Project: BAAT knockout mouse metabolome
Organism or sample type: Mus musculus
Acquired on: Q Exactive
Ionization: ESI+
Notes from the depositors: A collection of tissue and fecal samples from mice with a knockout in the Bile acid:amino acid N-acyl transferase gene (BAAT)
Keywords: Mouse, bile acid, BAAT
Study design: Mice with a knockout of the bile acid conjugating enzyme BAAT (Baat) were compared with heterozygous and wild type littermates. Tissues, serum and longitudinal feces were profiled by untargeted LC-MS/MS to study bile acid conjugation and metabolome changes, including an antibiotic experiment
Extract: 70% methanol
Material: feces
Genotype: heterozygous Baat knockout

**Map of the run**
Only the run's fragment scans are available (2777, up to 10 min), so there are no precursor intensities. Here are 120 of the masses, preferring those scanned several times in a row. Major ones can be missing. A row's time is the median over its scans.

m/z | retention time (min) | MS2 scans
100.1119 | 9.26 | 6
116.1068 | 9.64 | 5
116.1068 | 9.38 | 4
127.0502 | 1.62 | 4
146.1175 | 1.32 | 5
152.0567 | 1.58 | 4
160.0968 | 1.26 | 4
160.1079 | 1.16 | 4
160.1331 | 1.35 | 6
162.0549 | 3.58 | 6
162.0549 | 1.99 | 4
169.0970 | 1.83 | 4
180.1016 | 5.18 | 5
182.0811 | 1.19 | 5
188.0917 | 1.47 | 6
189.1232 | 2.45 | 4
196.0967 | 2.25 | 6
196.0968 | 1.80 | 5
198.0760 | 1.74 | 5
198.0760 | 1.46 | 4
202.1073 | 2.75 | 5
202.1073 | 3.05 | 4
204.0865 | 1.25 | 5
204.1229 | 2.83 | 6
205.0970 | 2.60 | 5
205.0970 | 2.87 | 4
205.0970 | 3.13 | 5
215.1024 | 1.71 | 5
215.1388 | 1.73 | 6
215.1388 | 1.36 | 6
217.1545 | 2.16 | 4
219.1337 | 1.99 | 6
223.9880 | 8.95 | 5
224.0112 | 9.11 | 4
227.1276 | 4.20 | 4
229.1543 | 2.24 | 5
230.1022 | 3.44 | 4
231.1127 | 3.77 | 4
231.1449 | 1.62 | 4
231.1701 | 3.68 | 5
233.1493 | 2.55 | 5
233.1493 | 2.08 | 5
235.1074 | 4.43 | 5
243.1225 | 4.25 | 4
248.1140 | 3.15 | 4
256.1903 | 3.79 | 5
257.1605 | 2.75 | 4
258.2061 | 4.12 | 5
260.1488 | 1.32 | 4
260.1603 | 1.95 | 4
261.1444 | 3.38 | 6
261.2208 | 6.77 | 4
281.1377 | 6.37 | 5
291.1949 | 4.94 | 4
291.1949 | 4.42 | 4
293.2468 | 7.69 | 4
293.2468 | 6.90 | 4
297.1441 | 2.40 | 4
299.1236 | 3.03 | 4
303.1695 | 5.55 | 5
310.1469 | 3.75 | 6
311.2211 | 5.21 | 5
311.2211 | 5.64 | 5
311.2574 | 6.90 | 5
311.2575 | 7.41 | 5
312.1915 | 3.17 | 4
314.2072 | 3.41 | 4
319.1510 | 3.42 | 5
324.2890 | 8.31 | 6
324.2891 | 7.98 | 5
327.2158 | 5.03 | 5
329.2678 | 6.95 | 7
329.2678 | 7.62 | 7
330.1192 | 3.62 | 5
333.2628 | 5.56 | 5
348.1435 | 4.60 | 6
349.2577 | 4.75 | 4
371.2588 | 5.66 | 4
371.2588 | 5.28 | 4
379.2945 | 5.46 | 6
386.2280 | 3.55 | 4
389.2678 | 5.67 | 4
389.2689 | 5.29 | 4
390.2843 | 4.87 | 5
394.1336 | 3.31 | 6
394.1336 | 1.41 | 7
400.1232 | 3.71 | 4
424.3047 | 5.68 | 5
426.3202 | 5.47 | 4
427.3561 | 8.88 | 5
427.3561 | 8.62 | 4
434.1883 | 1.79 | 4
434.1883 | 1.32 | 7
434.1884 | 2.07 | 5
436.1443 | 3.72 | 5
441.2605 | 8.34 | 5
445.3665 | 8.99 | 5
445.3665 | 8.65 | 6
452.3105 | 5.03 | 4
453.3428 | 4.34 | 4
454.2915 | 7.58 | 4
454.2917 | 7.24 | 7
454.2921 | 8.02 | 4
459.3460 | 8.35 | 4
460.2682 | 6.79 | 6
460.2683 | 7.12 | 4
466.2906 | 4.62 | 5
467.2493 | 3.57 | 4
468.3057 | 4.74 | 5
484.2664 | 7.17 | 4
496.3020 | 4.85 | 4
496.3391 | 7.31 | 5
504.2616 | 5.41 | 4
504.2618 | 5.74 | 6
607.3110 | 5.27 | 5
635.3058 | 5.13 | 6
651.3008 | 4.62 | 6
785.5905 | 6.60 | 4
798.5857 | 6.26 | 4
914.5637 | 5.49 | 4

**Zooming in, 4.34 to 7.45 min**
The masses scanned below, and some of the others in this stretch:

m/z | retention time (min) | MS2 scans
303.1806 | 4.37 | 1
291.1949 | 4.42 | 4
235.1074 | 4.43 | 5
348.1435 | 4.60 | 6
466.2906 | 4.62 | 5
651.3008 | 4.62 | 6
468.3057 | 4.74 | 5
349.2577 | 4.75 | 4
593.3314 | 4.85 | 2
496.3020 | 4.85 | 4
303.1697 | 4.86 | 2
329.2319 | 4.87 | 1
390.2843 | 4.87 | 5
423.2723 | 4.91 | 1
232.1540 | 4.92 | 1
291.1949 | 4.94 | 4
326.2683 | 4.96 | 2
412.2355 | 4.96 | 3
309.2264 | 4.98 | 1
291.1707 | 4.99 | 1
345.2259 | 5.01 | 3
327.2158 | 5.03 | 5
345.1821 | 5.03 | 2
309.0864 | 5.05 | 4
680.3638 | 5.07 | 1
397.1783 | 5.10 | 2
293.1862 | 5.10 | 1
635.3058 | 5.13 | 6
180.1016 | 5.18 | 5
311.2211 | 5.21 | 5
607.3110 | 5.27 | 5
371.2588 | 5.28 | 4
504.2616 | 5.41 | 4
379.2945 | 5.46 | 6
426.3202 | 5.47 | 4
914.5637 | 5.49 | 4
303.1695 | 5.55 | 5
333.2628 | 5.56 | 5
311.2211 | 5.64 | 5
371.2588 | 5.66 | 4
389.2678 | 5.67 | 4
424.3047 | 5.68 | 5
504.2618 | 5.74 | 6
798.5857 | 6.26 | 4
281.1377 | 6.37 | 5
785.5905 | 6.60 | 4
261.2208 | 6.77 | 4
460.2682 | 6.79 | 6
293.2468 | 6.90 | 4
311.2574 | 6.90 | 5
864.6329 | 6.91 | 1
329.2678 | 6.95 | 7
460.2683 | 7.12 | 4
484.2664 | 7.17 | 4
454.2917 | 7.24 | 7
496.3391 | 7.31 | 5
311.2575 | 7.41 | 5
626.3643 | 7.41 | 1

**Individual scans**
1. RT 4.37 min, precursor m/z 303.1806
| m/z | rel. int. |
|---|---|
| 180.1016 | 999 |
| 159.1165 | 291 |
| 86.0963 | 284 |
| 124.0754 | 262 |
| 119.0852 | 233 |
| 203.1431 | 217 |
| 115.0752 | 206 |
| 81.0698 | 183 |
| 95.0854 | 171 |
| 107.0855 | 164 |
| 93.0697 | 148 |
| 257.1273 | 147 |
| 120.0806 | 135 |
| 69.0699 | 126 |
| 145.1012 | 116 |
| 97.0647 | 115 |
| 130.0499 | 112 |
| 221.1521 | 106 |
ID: Formula candidates: C16H23N4O2+ 0.61. The first would be C16H22N4O2 as [M+H]+. Assuming C16H23N4O2+: fragment formulas: 180.1016 C10H14NO2+, 159.1165 C12H15+.

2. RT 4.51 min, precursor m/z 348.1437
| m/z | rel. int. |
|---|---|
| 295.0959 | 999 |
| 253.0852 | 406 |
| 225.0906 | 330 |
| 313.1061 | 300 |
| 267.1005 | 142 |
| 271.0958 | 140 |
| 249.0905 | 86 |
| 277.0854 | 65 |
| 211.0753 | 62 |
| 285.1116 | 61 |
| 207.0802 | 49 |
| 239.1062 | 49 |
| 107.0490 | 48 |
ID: Mass differences fit H2O + NH3 to 313.1061. Peaks explained: 295.0959 C18H15O4+, 253.0852 C16H13O3+. [M+NH4]+ of C18H18O6; best candidate, uncertain: O=C(O)CCc1ccc(O)c(-c2cc(CCC(=O)O)ccc2O)c1.
Possible structures for C18H18O6 [M+NH4]+ (probability): 0.67 O=C(O)CCc1ccc(O)c(-c2cc(CCC(=O)O)ccc2O)c1; 0.05 O=C(O)CCc1ccc(Oc2cc(CCC(=O)O)ccc2O)cc1; 0.28 other

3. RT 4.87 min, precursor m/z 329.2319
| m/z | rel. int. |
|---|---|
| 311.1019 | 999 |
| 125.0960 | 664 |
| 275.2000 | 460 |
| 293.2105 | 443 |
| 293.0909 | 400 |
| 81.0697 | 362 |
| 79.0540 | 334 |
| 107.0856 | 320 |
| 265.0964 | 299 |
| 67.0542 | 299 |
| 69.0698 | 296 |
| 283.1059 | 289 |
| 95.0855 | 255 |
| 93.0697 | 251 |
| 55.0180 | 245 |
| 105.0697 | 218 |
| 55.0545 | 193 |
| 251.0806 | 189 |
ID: Mass differences fit 2 H2O to 293.2105, 3 H2O to 275.2000. Fragment formulas: 293.2105 C18H29O3+, 275.2000 C18H27O2+, 125.0960 C8H13O+. The ion is C18H33O5+.

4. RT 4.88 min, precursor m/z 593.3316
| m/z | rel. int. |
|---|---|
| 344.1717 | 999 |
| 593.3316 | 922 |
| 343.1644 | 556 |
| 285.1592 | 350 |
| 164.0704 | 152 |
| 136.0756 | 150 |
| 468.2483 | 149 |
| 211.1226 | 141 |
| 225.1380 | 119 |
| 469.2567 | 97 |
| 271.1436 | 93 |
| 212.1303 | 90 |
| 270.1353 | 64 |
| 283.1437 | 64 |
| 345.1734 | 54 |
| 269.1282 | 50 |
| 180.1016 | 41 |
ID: Fragment formulas: 343.1644 C19H23N2O4+, 285.1592 C17H21N2O2+, 164.0704 C9H10NO2+. Ion C33H45N4O6+, likely [M+H]+ of C33H44N4O6; structure open.
Possible structures for C33H44N4O6 [M+H]+ (probability): 0.17 CCC1=C(C)C(CC2=NC(=Cc3[nH]c(CC4NC(=O)C(C)C4CC)c(C)c3CCC(=O)O)C(CCC(=O)O)=C2C)NC1=O (in silico); 0.83 other

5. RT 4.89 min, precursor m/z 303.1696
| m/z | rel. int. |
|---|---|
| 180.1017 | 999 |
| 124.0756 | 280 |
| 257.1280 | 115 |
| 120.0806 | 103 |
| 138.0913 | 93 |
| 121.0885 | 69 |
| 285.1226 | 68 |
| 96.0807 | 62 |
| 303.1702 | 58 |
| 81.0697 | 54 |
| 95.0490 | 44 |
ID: Mass differences fit C2H6O to 257.1280. Fragment formulas: 257.1280 C15H17N2O2+, 180.1017 C10H14NO2+, 124.0756 C7H10NO+, 120.0806 C8H10N+. Best ion formula, uncertain: C17H23N2O3+. Possibly formed in the source.

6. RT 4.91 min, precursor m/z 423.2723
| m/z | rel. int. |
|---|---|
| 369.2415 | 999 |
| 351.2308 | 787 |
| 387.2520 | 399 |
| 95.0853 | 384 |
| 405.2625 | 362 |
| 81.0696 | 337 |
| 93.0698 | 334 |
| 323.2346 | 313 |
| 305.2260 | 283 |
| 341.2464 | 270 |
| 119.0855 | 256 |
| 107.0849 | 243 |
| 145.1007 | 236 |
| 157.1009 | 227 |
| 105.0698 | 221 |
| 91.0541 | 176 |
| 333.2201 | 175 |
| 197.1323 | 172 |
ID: Mass differences fit H2O to 405.2625, 2 H2O to 387.2520, 3 H2O to 369.2415. Fragments with one fitting formula: 119.0855 C9H11+, 107.0849 C8H11+, 95.0853 C7H11+, 93.0698 C7H9+, 81.0696 C6H9+.

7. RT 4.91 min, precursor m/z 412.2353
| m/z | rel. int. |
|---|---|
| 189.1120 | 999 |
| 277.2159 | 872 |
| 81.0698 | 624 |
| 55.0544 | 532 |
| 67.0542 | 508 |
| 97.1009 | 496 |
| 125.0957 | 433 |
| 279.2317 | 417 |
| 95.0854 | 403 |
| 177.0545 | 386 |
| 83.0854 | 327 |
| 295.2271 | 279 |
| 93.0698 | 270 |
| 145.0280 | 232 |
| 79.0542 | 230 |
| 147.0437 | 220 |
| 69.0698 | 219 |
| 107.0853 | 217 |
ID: Best ion formula, uncertain: C18H38NO7S+. A better scan would help confirm this.

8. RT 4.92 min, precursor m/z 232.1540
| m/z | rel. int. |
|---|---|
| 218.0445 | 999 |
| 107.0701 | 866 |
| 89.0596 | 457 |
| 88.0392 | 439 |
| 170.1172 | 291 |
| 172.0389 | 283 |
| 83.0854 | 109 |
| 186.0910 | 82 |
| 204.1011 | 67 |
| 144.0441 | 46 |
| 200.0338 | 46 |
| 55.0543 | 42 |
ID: Peaks explained: 107.0701 C4H11O3+, 89.0596 C4H9O2+, 88.0392 C3H6NO2+. The ion is C11H22NO4+.

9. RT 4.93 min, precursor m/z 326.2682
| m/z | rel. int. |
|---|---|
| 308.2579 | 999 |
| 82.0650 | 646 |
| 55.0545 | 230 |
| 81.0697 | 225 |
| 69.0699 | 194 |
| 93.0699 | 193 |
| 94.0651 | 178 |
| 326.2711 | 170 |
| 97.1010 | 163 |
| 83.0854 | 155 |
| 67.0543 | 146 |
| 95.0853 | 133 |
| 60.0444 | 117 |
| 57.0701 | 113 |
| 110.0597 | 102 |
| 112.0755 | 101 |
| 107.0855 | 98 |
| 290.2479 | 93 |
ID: Mass differences fit H2O to 308.2579. Fragments: 308.2579 C19H34NO2+, 82.0650 C5H8N+, 55.0545 C4H7+. A weak lead: SPB 19:3;O3, C19H35NO3, [M+H]+.

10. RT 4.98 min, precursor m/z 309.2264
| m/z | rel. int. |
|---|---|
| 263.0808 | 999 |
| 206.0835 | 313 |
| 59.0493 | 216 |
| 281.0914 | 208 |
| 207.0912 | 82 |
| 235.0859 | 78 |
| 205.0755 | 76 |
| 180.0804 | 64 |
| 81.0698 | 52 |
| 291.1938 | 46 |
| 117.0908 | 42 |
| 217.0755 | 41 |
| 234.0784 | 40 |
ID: Assigned ions: 117.0908 C6H13O2+, 81.0698 C6H9+, 59.0493 C3H7O+. Best ion formula, uncertain: C15H33O6+. Some main peaks are unassigned, so the spectrum may be mixed.

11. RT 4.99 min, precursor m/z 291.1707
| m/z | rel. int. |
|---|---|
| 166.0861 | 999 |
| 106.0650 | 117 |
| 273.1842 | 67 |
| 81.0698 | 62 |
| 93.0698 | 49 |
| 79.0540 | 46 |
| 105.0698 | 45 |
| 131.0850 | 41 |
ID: Best ion formula, uncertain: C16H23N2O3+. This spectrum alone may not be enough to confirm it.

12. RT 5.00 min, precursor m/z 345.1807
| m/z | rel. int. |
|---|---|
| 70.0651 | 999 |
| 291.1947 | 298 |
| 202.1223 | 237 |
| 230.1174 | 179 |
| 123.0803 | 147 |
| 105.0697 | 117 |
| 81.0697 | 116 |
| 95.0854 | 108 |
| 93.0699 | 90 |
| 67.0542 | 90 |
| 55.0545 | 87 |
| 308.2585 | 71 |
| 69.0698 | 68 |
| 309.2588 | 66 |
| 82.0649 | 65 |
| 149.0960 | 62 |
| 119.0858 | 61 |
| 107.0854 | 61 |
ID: Assigned product ions: 230.1174 C14H16NO2+, 202.1223 C13H16NO+, 123.0803 C8H11O+, 70.0651 C4H8N+. Ion C19H25N2O4+, likely [M+H]+ of C19H24N2O4; structure open.
Possible structures for C19H24N2O4 [M+H]+ (probability): 0.15 O=C(O)C1CCCN1C(=O)C1CCCN1C(=O)CCc1ccccc1 (in silico); 0.85 other

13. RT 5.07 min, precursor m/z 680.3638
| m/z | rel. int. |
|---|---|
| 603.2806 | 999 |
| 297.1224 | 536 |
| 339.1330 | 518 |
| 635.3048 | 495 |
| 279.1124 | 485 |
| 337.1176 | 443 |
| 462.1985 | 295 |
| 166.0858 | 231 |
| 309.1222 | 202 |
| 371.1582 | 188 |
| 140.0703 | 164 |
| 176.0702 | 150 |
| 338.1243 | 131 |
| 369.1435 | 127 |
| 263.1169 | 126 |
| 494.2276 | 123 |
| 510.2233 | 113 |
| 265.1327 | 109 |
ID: Mass differences fit C2H7N to 635.3048. Fragments with one fitting formula: 140.0703 C7H10NO2+.

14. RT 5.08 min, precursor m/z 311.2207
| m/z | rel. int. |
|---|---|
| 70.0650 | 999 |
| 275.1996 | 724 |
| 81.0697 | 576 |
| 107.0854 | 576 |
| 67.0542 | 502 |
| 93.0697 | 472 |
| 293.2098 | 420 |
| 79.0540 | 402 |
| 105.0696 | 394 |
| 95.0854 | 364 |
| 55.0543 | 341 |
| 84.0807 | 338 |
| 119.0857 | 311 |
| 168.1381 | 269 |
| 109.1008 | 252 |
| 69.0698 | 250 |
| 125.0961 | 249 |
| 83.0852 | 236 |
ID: Mass differences fit H2O to 293.2098, 2 H2O to 275.1996. Fragments with one fitting formula: 107.0854 C8H11+, 93.0697 C7H9+, 81.0697 C6H9+, 70.0650 C4H8N+, 67.0542 C5H7+. Commonly read as 70.0650 (proline immonium), though other structures fit.

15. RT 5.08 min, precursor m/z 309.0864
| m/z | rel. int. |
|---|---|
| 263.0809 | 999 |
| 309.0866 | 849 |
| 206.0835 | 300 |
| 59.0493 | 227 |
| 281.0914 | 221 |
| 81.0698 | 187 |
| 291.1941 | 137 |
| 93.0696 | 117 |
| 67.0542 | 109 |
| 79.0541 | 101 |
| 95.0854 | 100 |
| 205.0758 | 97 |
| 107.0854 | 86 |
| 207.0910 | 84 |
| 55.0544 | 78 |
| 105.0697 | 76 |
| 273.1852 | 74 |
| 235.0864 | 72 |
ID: Mass differences fit CO to 281.0914, CH2O2 to 263.0809. Assigned ions: 281.0914 C16H13N2O3+, 263.0809 C16H11N2O2+. [M+H]+ of C17H12N2O4, probably Flazin, O=C(O)c1cc2c([nH]c3ccccc32)c(-c2ccc(CO)o2)n1.
Possible structures for C17H12N2O4 [M+H]+ (probability): 0.71 Flazin, O=C(O)c1cc2c([nH]c3ccccc32)c(-c2ccc(CO)o2)n1; 0.29 other

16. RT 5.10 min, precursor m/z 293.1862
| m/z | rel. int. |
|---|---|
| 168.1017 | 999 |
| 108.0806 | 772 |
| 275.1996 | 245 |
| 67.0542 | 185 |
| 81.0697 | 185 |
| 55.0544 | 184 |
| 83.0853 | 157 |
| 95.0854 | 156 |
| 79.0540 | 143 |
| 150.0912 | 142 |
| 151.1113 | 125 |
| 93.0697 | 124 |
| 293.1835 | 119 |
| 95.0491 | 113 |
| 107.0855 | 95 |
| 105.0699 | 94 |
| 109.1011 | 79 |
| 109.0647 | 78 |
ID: Best ion formula, uncertain: C16H25N2O3+. A better scan would help confirm this.

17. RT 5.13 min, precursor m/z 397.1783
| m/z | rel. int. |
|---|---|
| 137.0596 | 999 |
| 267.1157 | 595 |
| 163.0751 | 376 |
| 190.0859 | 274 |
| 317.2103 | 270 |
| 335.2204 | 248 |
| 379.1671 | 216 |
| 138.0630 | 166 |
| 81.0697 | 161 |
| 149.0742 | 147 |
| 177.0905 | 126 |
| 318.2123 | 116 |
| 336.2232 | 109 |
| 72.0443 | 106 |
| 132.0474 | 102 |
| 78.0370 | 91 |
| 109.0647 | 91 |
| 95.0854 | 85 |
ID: Mass differences fit H2O to 379.1671. Ion C19H29N2O5S+, likely [M+H]+ of C19H28N2O5S; structure open. A better scan would help confirm this.
Possible structures for C19H28N2O5S [M+H]+ (probability): 0.21 CC(C)(CO)C(O)C(=O)NCCC(=O)NCCSC(=O)Cc1ccccc1 (in silico); 0.79 other

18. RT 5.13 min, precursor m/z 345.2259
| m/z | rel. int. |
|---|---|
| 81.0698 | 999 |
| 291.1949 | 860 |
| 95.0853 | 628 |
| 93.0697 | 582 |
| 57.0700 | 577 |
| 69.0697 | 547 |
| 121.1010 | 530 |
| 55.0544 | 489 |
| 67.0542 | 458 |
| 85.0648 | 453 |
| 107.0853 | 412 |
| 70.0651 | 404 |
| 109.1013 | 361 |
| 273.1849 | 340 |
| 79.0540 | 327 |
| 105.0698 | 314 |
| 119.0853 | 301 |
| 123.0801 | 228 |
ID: Mass differences fit 3 H2O to 291.1949. Fragments with one fitting formula: 95.0853 C7H11+, 93.0697 C7H9+, 81.0698 C6H9+, 69.0697 C5H9+, 57.0700 C4H9+.

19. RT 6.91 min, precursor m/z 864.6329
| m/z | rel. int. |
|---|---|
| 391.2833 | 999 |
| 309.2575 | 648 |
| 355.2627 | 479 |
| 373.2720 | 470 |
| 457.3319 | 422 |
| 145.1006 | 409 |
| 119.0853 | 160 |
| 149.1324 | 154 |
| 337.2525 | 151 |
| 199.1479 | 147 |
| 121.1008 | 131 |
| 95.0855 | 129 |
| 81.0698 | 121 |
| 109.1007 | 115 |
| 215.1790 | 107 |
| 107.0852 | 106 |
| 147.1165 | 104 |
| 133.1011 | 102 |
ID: Fragments with one fitting formula: 149.1324 C11H17+, 145.1006 C11H13+, 121.1008 C9H13+, 119.0853 C9H11+, 95.0855 C7H11+.

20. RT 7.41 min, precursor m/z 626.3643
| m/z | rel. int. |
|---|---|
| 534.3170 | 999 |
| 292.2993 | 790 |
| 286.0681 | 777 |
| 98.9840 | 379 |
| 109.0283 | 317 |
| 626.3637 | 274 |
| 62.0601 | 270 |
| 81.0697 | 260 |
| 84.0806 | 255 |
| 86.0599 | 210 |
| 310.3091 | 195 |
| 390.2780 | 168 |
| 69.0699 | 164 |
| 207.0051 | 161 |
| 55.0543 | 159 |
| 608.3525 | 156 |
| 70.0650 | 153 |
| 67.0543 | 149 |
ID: Mass differences fit H2O to 608.3525. Assigned product ions: 534.3170 C26H49NO8P+, 292.2993 C20H38N+, 286.0681 C8H17NO8P+, 109.0283 C6H5O2+, 98.9840 H4O4P+, 62.0601 C2H8NO+. Best ion formula, uncertain: C29H57NO11P+.

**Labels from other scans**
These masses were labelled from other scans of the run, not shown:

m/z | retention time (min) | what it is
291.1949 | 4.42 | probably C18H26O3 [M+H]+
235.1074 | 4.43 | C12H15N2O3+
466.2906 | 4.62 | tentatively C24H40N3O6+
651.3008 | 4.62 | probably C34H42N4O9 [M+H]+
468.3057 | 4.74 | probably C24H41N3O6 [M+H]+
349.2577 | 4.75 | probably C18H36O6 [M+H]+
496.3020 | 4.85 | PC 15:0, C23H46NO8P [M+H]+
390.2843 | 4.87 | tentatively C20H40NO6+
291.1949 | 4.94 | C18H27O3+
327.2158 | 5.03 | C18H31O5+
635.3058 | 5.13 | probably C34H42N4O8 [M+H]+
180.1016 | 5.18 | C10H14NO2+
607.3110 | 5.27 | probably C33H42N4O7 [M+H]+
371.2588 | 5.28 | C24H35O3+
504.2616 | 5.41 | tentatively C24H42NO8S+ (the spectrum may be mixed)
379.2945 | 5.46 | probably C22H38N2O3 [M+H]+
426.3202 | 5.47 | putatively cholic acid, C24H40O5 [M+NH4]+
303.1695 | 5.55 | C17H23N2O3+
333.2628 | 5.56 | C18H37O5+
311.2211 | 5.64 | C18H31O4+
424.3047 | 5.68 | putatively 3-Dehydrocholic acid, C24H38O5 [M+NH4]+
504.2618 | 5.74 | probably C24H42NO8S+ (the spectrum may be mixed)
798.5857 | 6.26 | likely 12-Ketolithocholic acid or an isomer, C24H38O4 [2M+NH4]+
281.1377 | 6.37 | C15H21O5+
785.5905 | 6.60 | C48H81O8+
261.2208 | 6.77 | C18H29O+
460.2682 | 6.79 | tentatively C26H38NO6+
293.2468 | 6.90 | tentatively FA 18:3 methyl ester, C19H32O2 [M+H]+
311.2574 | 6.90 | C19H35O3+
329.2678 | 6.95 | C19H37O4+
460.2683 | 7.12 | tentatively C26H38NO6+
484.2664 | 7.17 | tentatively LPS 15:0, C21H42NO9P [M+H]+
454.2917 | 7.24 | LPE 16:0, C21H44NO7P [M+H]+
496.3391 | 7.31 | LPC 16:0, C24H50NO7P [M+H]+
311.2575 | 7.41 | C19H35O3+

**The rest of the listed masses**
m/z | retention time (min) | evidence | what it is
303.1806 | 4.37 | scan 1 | unknown
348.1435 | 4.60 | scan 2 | tentatively O=C(O)CCc1ccc(O)c(-c2cc(CCC(=O)O)ccc2O)c1, C18H18O6 [M+NH4]+
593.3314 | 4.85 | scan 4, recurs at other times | probably C33H44N4O6 [M+H]+ (perhaps background, or a peak's tail)
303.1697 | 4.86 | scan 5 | tentatively C17H23N2O3+
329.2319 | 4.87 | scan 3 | C18H33O5+
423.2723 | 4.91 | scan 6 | unknown
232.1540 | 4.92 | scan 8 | C11H22NO4+
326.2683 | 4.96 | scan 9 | tentatively SPB 19:3;O3, C19H35NO3 [M+H]+
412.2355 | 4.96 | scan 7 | tentatively C18H38NO7S+
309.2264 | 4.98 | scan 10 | tentatively C15H33O6+ (the spectrum may be mixed)
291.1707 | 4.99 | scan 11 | tentatively C16H23N2O3+
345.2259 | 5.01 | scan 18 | unknown
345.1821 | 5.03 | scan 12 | probably C19H24N2O4 [M+H]+
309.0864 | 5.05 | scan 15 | likely Flazin, C17H12N2O4 [M+H]+
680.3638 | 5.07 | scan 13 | unknown
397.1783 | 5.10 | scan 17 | probably C19H28N2O5S [M+H]+
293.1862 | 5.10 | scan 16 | tentatively C16H25N2O3+
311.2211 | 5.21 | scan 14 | unknown
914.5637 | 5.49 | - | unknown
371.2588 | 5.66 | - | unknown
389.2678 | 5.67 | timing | probably [M+H-H2O]+ of the molecule that gives 424.3047 (putatively 3-Dehydrocholic acid)
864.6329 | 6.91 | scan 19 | unknown
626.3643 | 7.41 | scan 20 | tentatively C29H57NO11P+

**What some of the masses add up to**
- At 5.68 min, 2 masses probably come from one molecule, putatively 3-Dehydrocholic acid (C24H38O5): 424.3047 [M+NH4]+ and 389.2678 [M+H-H2O]+.